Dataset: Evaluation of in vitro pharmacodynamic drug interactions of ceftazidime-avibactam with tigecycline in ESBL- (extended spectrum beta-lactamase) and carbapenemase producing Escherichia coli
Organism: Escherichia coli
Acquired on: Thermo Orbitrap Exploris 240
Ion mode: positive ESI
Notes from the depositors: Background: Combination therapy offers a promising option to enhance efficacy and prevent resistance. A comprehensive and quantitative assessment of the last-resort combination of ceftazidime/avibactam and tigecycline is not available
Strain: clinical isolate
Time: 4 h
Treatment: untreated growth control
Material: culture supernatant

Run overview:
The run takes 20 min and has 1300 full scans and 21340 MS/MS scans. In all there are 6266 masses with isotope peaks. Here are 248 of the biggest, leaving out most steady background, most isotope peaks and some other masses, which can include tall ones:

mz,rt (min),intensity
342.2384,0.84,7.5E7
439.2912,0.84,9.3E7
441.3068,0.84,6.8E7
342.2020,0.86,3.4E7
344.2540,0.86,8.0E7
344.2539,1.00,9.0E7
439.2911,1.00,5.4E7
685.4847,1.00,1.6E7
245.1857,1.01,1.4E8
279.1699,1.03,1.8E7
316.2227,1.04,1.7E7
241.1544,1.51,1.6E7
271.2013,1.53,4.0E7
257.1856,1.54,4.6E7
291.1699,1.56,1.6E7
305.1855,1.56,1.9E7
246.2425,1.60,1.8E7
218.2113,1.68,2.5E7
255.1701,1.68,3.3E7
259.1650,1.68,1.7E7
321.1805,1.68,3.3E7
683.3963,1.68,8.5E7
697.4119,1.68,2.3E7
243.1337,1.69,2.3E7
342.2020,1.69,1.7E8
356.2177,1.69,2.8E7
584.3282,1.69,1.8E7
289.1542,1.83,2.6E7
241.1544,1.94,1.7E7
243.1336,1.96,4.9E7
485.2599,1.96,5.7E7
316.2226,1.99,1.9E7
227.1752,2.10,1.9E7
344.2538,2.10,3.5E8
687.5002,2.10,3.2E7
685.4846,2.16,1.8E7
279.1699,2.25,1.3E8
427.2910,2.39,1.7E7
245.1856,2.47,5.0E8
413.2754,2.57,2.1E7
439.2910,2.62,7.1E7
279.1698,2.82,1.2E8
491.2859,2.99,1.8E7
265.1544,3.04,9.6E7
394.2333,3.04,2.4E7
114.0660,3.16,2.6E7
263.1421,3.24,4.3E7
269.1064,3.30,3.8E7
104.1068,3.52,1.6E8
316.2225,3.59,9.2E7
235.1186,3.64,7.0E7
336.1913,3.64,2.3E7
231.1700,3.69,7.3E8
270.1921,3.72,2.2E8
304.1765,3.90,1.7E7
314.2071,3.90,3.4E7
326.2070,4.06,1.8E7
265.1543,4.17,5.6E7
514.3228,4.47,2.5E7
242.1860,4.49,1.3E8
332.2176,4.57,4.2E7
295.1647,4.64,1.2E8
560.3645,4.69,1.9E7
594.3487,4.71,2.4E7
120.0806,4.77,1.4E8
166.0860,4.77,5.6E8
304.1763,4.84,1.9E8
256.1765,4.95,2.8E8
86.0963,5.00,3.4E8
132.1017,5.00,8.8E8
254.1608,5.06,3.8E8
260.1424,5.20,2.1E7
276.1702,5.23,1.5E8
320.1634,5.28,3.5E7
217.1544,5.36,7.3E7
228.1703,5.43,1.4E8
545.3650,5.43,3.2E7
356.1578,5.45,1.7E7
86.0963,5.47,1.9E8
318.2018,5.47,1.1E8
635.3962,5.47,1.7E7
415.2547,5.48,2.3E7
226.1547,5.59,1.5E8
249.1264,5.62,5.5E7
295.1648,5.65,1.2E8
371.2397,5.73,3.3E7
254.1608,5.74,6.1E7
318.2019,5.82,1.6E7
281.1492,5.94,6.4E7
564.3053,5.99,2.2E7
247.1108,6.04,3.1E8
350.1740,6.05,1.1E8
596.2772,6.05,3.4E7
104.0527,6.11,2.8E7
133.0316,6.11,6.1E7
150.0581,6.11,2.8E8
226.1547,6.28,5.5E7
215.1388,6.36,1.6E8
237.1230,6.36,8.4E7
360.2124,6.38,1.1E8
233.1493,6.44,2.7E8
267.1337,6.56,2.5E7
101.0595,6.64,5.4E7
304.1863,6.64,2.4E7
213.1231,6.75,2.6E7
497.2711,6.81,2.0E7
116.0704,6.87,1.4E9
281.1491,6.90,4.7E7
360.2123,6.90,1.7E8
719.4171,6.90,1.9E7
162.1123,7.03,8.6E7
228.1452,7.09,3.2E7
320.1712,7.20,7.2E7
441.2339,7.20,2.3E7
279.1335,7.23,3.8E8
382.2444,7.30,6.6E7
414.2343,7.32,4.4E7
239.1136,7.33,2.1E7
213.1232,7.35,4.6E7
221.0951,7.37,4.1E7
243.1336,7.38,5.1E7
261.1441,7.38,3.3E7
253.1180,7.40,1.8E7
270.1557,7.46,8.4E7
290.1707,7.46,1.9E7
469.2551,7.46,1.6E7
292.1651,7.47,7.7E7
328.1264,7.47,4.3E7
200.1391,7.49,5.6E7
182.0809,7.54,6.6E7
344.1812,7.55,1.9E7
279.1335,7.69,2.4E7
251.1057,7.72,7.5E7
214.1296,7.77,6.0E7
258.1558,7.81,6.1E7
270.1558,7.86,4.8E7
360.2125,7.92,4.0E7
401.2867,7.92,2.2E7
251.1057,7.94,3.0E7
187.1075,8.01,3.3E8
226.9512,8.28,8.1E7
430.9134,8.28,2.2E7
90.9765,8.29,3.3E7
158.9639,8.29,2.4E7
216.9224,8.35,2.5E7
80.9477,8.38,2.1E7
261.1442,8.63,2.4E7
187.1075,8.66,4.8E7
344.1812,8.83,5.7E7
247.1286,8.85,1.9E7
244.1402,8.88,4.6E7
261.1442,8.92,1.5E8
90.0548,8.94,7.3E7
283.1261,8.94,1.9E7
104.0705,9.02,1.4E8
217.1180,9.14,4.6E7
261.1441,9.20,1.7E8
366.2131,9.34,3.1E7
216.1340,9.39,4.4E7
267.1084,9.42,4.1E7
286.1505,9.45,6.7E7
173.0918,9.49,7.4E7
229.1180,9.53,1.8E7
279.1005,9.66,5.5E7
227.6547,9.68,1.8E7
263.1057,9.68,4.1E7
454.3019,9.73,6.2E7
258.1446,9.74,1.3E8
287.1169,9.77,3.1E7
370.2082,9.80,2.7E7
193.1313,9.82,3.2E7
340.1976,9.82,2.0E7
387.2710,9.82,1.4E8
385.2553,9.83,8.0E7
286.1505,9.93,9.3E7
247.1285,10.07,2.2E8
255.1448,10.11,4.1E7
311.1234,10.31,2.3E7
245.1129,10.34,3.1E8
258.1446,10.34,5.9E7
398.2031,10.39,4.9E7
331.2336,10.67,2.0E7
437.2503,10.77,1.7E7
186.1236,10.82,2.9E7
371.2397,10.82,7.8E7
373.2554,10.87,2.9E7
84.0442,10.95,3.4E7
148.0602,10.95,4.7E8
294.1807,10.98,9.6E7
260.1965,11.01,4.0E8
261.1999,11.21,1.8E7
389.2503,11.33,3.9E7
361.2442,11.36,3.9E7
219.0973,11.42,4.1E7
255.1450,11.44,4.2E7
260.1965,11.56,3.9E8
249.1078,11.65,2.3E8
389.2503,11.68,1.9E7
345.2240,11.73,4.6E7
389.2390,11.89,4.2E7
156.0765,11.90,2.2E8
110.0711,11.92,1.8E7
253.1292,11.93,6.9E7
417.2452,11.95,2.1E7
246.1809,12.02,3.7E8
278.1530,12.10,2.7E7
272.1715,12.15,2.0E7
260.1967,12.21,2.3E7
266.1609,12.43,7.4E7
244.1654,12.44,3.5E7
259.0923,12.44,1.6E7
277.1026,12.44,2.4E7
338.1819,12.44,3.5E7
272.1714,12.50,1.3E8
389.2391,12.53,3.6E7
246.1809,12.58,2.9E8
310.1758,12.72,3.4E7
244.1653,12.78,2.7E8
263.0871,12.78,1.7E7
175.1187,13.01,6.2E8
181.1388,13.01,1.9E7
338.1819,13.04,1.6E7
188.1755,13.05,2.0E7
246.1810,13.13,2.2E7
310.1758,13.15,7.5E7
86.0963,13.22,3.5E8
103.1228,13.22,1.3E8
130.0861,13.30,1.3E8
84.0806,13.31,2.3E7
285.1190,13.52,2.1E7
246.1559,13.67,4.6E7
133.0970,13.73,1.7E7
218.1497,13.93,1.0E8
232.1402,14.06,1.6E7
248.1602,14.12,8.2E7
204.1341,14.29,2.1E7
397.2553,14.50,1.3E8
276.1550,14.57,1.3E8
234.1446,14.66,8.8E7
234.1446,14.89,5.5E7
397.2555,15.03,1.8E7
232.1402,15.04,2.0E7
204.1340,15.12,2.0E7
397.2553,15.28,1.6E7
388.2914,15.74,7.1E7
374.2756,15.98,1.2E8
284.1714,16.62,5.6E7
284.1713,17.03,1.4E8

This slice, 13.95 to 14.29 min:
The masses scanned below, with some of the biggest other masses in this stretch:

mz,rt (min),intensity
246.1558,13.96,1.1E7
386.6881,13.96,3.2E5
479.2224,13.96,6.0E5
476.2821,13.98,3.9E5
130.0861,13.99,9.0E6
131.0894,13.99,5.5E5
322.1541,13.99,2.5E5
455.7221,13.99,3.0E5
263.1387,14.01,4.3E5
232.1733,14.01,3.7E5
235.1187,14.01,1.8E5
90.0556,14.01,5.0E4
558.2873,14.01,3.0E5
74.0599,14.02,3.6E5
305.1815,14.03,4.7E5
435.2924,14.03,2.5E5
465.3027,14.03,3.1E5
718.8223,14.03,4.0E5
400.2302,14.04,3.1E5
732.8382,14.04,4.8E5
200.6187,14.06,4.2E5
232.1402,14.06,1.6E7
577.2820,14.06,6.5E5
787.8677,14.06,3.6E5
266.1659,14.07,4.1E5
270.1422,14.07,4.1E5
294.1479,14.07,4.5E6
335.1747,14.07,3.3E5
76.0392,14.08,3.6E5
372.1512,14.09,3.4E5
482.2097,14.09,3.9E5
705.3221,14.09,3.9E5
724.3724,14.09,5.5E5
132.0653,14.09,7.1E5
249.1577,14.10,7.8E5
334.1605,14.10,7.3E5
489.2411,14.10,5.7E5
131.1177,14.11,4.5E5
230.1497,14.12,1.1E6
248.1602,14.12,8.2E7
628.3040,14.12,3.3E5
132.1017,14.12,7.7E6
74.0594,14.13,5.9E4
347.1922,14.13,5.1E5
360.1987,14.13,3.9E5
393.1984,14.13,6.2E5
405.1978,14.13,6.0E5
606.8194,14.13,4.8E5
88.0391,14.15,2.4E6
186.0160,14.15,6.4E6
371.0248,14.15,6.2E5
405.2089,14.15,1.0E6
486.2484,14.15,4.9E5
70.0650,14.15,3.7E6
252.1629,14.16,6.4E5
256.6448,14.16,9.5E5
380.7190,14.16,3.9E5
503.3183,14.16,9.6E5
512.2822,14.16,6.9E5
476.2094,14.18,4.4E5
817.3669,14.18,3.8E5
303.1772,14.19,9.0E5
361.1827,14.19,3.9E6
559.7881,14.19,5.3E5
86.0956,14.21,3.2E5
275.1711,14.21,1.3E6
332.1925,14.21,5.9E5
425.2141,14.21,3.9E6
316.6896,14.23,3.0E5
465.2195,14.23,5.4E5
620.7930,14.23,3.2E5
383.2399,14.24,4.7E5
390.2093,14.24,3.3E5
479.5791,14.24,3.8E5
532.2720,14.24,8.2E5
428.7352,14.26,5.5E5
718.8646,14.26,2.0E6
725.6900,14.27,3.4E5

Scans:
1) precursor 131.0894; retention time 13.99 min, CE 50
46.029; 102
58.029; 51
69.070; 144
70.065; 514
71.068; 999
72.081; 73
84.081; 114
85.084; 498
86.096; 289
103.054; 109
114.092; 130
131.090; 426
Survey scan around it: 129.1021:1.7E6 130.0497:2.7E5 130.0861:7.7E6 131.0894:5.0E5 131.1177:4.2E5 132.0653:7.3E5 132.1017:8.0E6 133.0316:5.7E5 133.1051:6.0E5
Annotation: Ion formula C6H12NO2+; adduct and structure open. The selected precursor is its M+1 isotope peak. The spectrum may be mixed.

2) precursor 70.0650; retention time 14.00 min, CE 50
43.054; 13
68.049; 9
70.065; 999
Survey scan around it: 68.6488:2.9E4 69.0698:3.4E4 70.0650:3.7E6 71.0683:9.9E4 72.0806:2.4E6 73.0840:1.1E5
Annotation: Ion formula C4H8N+; adduct and structure open. May be an in-source fragment.
Peak formulas, by exact mass:
- 43.054 = C3H7+ (loss of HCN)
- 70.065 = precursor

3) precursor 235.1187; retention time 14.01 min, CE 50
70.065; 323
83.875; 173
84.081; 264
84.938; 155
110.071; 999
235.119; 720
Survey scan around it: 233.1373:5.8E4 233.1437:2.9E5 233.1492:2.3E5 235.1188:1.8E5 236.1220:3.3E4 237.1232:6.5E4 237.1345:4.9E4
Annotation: Likely Cyclo(his-pro), O=C1C(Cc2cnc[nH]2)N=C(O)C2CCCN12 (C11H14N4O2, [M+H]+). Class: Carboxylic acids and derivatives.
Peak formulas, by exact mass:
- 70.065 = C4H8N+ pyrrolinium (proline/pyrrolidine immonium)
- 84.081 = C5H10N+
- 110.071 = C5H8N3+ histidine immonium
- 235.119 = precursor
Chance of each structure for C11H14N4O2 [M+H]+:
- 0.76 Cyclo(his-pro), O=C1C(Cc2cnc[nH]2)N=C(O)C2CCCN12
- 0.24 none of these

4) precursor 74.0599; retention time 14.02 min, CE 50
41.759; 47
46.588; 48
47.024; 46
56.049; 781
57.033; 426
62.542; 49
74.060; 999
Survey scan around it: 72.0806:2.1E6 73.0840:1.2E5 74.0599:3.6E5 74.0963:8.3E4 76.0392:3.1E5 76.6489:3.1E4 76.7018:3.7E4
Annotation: Ion formula C3H8NO+; adduct and structure open. May be an in-source fragment.
Peak formulas, by exact mass:
- 56.049 = C3H6N+ (loss of H2O)
- 57.033 = C3H5O+ (loss of NH3)
- 74.060 = precursor

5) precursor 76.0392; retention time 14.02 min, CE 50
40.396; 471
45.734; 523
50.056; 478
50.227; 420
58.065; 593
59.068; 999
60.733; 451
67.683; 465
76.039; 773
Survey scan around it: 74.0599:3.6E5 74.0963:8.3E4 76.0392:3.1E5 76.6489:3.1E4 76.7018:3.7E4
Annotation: Ion formula probably C2H6NO2+. Some main peaks are unassigned, so the spectrum may be mixed.

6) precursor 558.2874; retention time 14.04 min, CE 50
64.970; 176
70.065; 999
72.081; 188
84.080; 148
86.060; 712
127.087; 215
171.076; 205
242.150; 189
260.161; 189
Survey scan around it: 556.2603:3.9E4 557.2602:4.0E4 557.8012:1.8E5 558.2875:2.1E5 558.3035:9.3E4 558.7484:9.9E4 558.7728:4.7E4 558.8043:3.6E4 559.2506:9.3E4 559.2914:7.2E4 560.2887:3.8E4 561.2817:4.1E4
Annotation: [M+H]+ of C23H39N7O9; a weak lead is NCCCCC(NC(=O)C1CCCN1C(=O)CNC(=O)C1CC(O)CN1C(=O)C(CO)NC(=O)CN)C(=O)O or something close to it. The spectrum may be mixed.
Peak formulas, by exact mass:
- 70.065 = C4H8N+
- 72.081 = C4H10N+
- 86.060 = C4H8NO+
- 127.087 = C6H11N2O+
- 171.076 = C7H11N2O3+
- 242.150 = C11H20N3O3+

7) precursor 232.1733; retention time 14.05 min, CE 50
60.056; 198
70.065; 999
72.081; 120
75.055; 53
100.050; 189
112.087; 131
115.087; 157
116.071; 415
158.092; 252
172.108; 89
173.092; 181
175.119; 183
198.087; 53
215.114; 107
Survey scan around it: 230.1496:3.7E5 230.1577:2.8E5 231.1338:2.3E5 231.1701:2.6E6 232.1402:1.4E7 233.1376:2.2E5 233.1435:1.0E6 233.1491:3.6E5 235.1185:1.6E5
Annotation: C11H23N2O3+; most likely C11H22N2O3 as [M+H]+. No structure assigned. Class: Carboxylic acids and derivatives. The selected precursor is its M+1 isotope peak. The spectrum may be mixed.

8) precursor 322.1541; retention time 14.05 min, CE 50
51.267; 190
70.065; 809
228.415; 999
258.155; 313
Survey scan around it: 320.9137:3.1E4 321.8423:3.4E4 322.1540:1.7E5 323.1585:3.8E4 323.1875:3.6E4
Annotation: Ion formula C11H24N5O4S+; adduct and structure open. This scan alone may not settle the call. Some main peaks are unassigned, so the spectrum may be mixed.

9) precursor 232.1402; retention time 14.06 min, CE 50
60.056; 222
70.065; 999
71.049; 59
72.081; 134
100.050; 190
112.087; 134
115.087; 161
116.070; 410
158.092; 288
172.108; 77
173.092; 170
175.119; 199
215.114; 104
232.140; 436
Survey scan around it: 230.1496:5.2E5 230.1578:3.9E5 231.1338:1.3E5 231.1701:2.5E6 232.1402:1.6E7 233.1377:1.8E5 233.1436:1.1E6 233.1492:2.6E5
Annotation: [M+H]+ of C8H17N5O3; a weak lead is Gly-Arg, N=C(N)NCCCC(NC(=O)CN)C(=O)O or something close to it.
Peak formulas, by exact mass:
- 70.065 = C4H8N+
- 71.049 = C4H7O+
- 72.081 = C4H10N+
- 100.050 = C3H6N3O+
- 112.087 = C5H10N3+
- 115.087 = C5H11N2O+
- 116.070 = C5H10NO2+
- 158.092 = C6H12N3O2+ (loss of C2H6N2O)
- 172.108 = C7H14N3O2+ (loss of CH4N2O)
- 173.092 = C7H13N2O3+ (loss of CH5N3)
- 175.119 = C6H15N4O2+ (loss of C2H3NO)
- 215.114 = C8H15N4O3+ (loss of NH3)
- 232.140 = precursor

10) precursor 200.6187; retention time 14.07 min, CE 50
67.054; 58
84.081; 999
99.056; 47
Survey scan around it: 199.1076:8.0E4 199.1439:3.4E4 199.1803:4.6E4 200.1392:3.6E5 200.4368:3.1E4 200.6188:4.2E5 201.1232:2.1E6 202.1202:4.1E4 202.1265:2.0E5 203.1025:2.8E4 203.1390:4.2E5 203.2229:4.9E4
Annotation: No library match. No confident formula.

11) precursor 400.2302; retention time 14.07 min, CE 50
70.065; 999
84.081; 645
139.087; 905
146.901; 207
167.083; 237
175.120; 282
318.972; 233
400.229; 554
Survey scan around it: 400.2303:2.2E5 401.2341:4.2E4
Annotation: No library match. No confident formula. By mass alone: 139.087 C7H11N2O+, 84.081 C5H10N+, 70.065 C4H8N+.

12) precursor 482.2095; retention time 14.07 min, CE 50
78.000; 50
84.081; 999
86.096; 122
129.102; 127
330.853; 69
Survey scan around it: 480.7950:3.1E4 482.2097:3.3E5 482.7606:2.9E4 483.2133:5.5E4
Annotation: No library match. No confident formula. By mass alone: 129.102 C6H13N2O+, 86.096 C5H12N+, 84.081 C5H10N+.

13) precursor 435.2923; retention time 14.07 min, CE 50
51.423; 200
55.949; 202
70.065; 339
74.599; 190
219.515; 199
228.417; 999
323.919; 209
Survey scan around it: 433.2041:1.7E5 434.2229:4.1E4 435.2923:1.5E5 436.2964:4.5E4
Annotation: Ion formula probably C18H39N6O6+. This ion alone may not settle the call. Some main peaks are unassigned, so the spectrum may be mixed.

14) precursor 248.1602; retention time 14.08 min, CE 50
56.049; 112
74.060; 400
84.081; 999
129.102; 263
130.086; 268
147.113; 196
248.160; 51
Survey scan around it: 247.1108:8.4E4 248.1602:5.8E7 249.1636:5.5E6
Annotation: [M+H]+ of C10H21N3O4; probably Thr-Lys, CC(O)C(N)C(=O)NC(CCCCN)C(=O)O or a near isomer.
Peak formulas, by exact mass:
- 56.049 = C3H6N+
- 74.060 = C3H8NO+
- 84.081 = C5H10N+
- 129.102 = C6H13N2O+
- 130.086 = C6H12NO2+
- 147.113 = C6H15N2O2+
- 248.160 = precursor

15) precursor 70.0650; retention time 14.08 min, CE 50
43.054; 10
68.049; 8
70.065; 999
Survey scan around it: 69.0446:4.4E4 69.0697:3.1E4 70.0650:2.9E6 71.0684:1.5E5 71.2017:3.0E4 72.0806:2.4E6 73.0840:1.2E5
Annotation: Ion formula C4H8N+; adduct and structure open.
Peak formulas, by exact mass:
- 43.054 = C3H7+ (loss of HCN)
- 70.065 = precursor

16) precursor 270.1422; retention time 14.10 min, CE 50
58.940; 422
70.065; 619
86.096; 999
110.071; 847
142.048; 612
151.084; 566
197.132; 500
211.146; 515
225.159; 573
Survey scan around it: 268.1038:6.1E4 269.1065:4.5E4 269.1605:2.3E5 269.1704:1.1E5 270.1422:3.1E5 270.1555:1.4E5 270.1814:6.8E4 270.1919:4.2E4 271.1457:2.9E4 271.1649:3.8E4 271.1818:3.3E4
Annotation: [M+Na]+ of C10H21N3O4; a weak lead is Thr-Lys, CC(O)C(N)C(=O)NC(CCCCN)C(=O)O or something close to it. This ion alone may not settle the call.
Peak formulas, by exact mass:
- 70.065 = C4H8N+
- 86.096 = C5H12N+
- 110.071 = C5H8N3+
- 142.048 = C4H9NNaO3+
- 151.084 = C6H12N2NaO+

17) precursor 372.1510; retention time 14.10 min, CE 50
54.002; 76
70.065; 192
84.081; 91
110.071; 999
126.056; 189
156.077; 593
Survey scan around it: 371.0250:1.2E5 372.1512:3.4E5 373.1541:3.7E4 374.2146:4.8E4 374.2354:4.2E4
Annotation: [M+H]+ of C14H21N5O7; a weak lead is NC(CO)C(=O)NC(CCC(=O)O)C(=O)NC(Cc1cnc[nH]1)C(=O)O or something close to it.
Peak formulas, by exact mass:
- 70.065 = C4H8N+
- 84.081 = C5H10N+
- 110.071 = C5H8N3+
- 126.056 = C6H8NO2+
- 156.077 = C6H10N3O2+
Chance of each structure for C14H21N5O7 [M+H]+:
- 0.25 NC(CO)C(=O)NC(CCC(=O)O)C(=O)NC(Cc1cnc[nH]1)C(=O)O
- 0.75 none of these

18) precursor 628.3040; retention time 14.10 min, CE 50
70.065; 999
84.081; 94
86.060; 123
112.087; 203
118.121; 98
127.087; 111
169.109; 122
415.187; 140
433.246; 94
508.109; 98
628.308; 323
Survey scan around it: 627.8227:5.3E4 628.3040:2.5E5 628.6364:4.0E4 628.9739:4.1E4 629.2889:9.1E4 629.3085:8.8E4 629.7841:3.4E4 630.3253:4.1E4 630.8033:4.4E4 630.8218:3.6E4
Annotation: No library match. No confident formula. By mass alone: 127.087 C6H11N2O+, 112.087 C5H10N3+, 86.060 C4H8NO+, 84.081 C5H10N+, 70.065 C4H8N+.

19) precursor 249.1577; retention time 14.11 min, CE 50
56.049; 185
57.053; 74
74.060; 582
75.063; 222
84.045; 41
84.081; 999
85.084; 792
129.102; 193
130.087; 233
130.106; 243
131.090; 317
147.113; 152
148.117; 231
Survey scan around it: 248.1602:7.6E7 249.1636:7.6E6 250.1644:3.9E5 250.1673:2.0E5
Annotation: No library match. No confident formula. By mass alone: 147.113 C6H15N2O2+, 130.087 C6H12NO2+, 129.102 C6H13N2O+, 84.081 C5H10N+, 74.060 C3H8NO+, 56.049 C3H6N+. The spectrum may be mixed.

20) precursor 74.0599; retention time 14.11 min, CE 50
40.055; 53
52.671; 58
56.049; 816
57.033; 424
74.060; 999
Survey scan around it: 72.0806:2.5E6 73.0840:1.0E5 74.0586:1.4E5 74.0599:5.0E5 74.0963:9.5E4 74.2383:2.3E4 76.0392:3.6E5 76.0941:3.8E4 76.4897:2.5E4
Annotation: Comes out with scan 14, which has this ion among its fragments, so it may be a piece broken off in the ion source. From this scan alone: Ion formula C3H8NO+; adduct and structure open. May be an in-source fragment.
Peak formulas, by exact mass:
- 56.049 = C3H6N+ (loss of H2O)
- 57.033 = C3H5O+ (loss of NH3)
- 74.060 = precursor

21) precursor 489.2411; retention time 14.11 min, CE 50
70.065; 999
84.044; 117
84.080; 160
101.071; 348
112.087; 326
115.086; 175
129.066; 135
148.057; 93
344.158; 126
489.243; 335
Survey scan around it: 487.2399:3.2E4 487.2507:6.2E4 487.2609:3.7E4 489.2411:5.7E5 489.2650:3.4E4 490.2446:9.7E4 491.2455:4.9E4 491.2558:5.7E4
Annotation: C18H33N8O8+; most likely C18H32N8O8 as [M+H]+. No structure assigned.
Peak formulas, by exact mass:
- 70.065 = C4H8N+
- 84.044 = C4H6NO+
- 84.080 = C5H10N+
- 101.071 = C4H9N2O+
- 112.087 = C5H10N3+
- 115.086 = C5H11N2O+
- 129.066 = C5H9N2O2+
- 489.243 = precursor

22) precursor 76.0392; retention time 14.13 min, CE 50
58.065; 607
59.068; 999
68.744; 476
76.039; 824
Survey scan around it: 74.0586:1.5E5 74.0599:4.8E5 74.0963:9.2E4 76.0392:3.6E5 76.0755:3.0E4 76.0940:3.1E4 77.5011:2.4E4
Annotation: Ion formula probably C2H6NO2+. Some main peaks are unassigned, so the spectrum may be mixed.

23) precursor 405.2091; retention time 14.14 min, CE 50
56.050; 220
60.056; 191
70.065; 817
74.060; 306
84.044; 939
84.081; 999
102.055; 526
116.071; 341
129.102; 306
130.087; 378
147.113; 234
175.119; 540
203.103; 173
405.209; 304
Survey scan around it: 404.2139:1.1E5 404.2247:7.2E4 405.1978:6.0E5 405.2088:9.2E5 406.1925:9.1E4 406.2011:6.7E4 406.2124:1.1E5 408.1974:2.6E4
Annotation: [M+H]+ of C15H28N6O7; a weak lead is Glu-Thr-Arg, CC(O)C(NC(=O)C(N)CCC(=O)O)C(=O)NC(CCCN=C(N)N)C(=O)O or something close to it.
Peak formulas, by exact mass:
- 56.050 = C3H6N+
- 70.065 = C4H8N+
- 74.060 = C3H8NO+
- 84.044 = C4H6NO+
- 84.081 = C5H10N+
- 102.055 = C4H8NO2+
- 116.071 = C5H10NO2+
- 129.102 = C6H13N2O+
- 130.087 = C6H12NO2+
- 147.113 = C6H15N2O2+
- 175.119 = C6H15N4O2+
- 405.209 = precursor

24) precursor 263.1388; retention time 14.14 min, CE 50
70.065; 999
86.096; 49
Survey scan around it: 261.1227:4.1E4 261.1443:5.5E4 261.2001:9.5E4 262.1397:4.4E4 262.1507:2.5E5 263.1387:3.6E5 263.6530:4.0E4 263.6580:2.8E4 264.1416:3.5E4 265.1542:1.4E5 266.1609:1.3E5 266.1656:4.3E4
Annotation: C14H19N2O3+; most likely C14H18N2O3 as [M+H]+. No structure assigned. This scan alone may not settle the call.
Peak formulas, by exact mass:
- 70.065 = C4H8N+
- 86.096 = C5H12N+

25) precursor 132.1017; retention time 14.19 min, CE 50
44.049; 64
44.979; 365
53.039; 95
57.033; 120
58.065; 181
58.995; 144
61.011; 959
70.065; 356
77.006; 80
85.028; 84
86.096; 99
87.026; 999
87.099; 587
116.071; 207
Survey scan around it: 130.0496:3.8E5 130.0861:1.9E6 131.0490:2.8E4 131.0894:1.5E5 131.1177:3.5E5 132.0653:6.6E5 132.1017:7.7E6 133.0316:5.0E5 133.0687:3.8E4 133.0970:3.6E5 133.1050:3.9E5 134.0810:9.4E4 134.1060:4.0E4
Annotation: Ion formula C6H14NO2+; adduct and structure open. May be an in-source fragment. Some main peaks are unassigned, so the spectrum may be mixed.

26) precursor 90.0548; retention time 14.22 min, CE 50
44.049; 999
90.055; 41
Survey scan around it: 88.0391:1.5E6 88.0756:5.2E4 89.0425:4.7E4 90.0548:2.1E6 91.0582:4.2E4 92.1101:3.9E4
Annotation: C3H8NO2+; most likely C3H7NO2 as [M+H]+. No structure assigned.
Peak formulas, by exact mass:
- 44.049 = C2H6N+ (loss of CH2O2)
- 90.055 = precursor
Chance of each structure for C3H7NO2 [M+H]+:
- 0.34 Alanine, CC(N)C(=O)O
- 0.03 beta-Alanine, NCCC(=O)O
- 0.63 none of these

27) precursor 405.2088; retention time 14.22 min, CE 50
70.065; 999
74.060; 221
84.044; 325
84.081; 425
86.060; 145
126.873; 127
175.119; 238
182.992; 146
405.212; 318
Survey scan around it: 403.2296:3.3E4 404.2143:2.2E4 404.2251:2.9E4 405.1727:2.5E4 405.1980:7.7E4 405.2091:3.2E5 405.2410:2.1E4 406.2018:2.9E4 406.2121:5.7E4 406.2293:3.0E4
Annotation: [M+H]+ of C15H28N6O7; a weak lead is Arg-Thr-Glu, CC(O)C(NC(=O)C(N)CCCN=C(N)N)C(=O)NC(CCC(=O)O)C(=O)O or something close to it. This scan alone may not settle the call.
Peak formulas, by exact mass:
- 70.065 = C4H8N+
- 74.060 = C3H8NO+
- 84.044 = C4H6NO+
- 84.081 = C5H10N+
- 86.060 = C4H8NO+
- 175.119 = C6H15N4O2+
- 405.212 = precursor

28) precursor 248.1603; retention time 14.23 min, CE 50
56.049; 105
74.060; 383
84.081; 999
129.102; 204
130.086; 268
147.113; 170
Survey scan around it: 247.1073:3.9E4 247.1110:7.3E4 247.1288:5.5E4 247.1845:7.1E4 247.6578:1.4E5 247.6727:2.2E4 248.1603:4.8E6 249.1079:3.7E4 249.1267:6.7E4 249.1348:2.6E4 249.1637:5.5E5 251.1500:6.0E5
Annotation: Appears at about the same time as scan 16, and the two masses fit one molecule, C10H21N3O4, as [M+Na]+ there and [M+H]+ here. [M+H]+ of C10H21N3O4; probably Thr-Lys, CC(O)C(N)C(=O)NC(CCCCN)C(=O)O or a near isomer. Class: Carboxylic acids and derivatives.
Peak formulas, by exact mass:
- 56.049 = C3H6N+
- 74.060 = C3H8NO+
- 84.081 = C5H10N+
- 129.102 = C6H13N2O+
- 130.086 = C6H12NO2+
- 147.113 = C6H15N2O2+

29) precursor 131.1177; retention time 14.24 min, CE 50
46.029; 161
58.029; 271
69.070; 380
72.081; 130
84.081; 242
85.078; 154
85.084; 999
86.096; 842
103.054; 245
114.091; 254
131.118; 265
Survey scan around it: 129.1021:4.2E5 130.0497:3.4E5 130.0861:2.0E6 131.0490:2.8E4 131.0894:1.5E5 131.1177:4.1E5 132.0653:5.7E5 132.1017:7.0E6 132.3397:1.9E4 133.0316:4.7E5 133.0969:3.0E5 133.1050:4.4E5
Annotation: Ion formula C6H15N2O+; adduct and structure open. Class: Carboxylic acids and derivatives.
Peak formulas, by exact mass:
- 46.029 = CH4NO+ (loss of C5H11N)
- 58.029 = C2H4NO+ (loss of C4H11N)
- 69.070 = C5H9+ (loss of CH6N2O)
- 72.081 = C4H10N+ (loss of C2H5NO)
- 84.081 = C5H10N+ (loss of CH5NO)
- 86.096 = C5H12N+ (loss of CH3NO)
- 114.091 = C6H12NO+ (loss of NH3)
- 131.118 = precursor

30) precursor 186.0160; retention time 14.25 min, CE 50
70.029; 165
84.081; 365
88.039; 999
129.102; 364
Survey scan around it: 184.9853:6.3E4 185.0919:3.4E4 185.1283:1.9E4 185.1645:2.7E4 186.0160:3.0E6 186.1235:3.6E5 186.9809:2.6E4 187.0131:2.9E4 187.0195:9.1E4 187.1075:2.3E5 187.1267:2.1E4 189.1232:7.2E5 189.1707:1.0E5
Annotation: Likely O-phosphoserine, NC(COP(=O)(O)O)C(=O)O (C3H8NO6P, [M+H]+).
Peak formulas, by exact mass:
- 70.029 = C3H4NO+
- 88.039 = C3H6NO2+ (loss of H3PO4)
Chance of each structure for C3H8NO6P [M+H]+:
- 0.85 O-phosphoserine, NC(COP(=O)(O)O)C(=O)O
- 0.15 none of these

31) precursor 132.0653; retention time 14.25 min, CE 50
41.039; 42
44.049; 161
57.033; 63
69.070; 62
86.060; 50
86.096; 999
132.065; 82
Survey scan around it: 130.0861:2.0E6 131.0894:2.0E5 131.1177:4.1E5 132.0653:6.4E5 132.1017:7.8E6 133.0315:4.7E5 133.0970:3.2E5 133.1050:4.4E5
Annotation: Ion formula C5H10NO3+; adduct and structure open. Some main peaks are unassigned, so the spectrum may be mixed. The spectrum may be mixed.

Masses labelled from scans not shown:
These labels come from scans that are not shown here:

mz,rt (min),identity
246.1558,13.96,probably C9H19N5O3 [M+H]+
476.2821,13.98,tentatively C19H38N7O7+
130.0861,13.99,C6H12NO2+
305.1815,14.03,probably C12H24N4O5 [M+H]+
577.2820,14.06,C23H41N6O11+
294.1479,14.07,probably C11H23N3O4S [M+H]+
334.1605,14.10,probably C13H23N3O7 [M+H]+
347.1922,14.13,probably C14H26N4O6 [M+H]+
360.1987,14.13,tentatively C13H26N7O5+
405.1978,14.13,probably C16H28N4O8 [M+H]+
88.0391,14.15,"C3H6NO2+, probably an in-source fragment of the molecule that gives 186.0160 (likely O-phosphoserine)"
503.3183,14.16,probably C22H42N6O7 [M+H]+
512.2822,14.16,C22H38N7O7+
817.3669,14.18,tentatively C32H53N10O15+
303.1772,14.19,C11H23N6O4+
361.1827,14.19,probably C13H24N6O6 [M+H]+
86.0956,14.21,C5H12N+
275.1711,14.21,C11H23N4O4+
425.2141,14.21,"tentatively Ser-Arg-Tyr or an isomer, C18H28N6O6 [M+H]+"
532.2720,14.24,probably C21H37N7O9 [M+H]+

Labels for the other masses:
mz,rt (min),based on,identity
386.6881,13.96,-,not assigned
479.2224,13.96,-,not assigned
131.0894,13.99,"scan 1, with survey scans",probably an isotope peak of 130.0861
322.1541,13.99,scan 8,probably C11H24N5O4S+ (the spectrum may be mixed)
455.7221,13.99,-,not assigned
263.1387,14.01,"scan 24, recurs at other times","probably C14H18N2O3 [M+H]+ (perhaps background, or a peak's tail)"
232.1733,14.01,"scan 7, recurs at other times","perhaps an isotope peak of C11H23N2O3+ (perhaps background, or a peak's tail)"
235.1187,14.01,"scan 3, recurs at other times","likely Cyclo(his-pro), C11H14N4O2 [M+H]+ (perhaps background, or a peak's tail)"
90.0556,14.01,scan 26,probably C3H7NO2 [M+H]+
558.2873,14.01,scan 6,"tentatively NCCCCC(NC(=O)C1CCCN1C(=O)CNC(=O)C1CC(O)CN1C(=O)C(CO)NC(=O)CN)C(=O)O or an isomer, C23H39N7O9 [M+H]+ (the spectrum may be mixed)"
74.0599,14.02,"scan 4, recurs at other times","C3H8NO+ (perhaps background, or a peak's tail)"
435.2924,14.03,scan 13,tentatively C18H39N6O6+ (the spectrum may be mixed)
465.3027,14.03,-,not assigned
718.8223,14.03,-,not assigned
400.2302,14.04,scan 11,not assigned
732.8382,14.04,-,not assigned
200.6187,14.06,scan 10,not assigned
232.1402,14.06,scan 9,"tentatively Gly-Arg or an isomer, C8H17N5O3 [M+H]+"
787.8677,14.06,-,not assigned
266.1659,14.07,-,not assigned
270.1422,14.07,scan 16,"tentatively Thr-Lys or an isomer, C10H21N3O4 [M+Na]+"
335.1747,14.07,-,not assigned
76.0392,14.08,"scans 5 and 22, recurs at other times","tentatively C2H6NO2+ (the spectrum may be mixed) (perhaps background, or a peak's tail)"
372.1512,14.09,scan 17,"tentatively NC(CO)C(=O)NC(CCC(=O)O)C(=O)NC(Cc1cnc[nH]1)C(=O)O or an isomer, C14H21N5O7 [M+H]+"
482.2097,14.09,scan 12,not assigned
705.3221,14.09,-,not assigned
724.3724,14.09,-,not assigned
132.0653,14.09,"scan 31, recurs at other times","probably C5H10NO3+ (the spectrum may be mixed) (perhaps background, or a peak's tail)"
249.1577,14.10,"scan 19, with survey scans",probably an isotope peak of 248.1602
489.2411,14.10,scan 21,probably C18H32N8O8 [M+H]+
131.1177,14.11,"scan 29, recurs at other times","C6H15N2O+ (perhaps background, or a peak's tail)"
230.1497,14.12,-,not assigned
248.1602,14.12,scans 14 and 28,"likely Thr-Lys or an isomer, C10H21N3O4 [M+H]+"
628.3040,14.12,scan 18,not assigned
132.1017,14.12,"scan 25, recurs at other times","probably C6H14NO2+ (the spectrum may be mixed) (perhaps background, or a peak's tail)"
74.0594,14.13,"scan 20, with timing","C3H8NO+, probably an in-source fragment of the molecule that gives 248.1602 (likely Thr-Lys or an isomer)"
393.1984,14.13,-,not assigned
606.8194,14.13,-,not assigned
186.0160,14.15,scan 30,"likely O-phosphoserine, C3H8NO6P [M+H]+"
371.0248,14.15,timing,probably [2M+H]+ of the molecule that gives 186.0160 (likely O-phosphoserine)
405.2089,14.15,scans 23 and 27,"tentatively Glu-Thr-Arg or an isomer, C15H28N6O7 [M+H]+"
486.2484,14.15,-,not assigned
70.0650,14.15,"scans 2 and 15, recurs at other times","C4H8N+ (perhaps background, or a peak's tail)"
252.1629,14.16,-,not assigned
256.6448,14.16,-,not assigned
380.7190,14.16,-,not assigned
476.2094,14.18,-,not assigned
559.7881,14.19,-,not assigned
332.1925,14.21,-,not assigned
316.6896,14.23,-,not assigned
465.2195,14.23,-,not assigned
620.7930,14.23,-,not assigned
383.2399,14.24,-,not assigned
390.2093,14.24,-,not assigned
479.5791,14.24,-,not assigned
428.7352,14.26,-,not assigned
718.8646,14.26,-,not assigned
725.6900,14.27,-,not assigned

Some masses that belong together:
- At 14.12 min, 2 masses probably come from one molecule, likely Thr-Lys or an isomer (C10H21N3O4): 248.1602 [M+H]+ and 74.0594 fragment.
- At 14.15 min, 3 masses probably come from one molecule, likely O-phosphoserine (C3H8NO6P): 186.0160 [M+H]+, 371.0248 [2M+H]+ and 88.0391 fragment.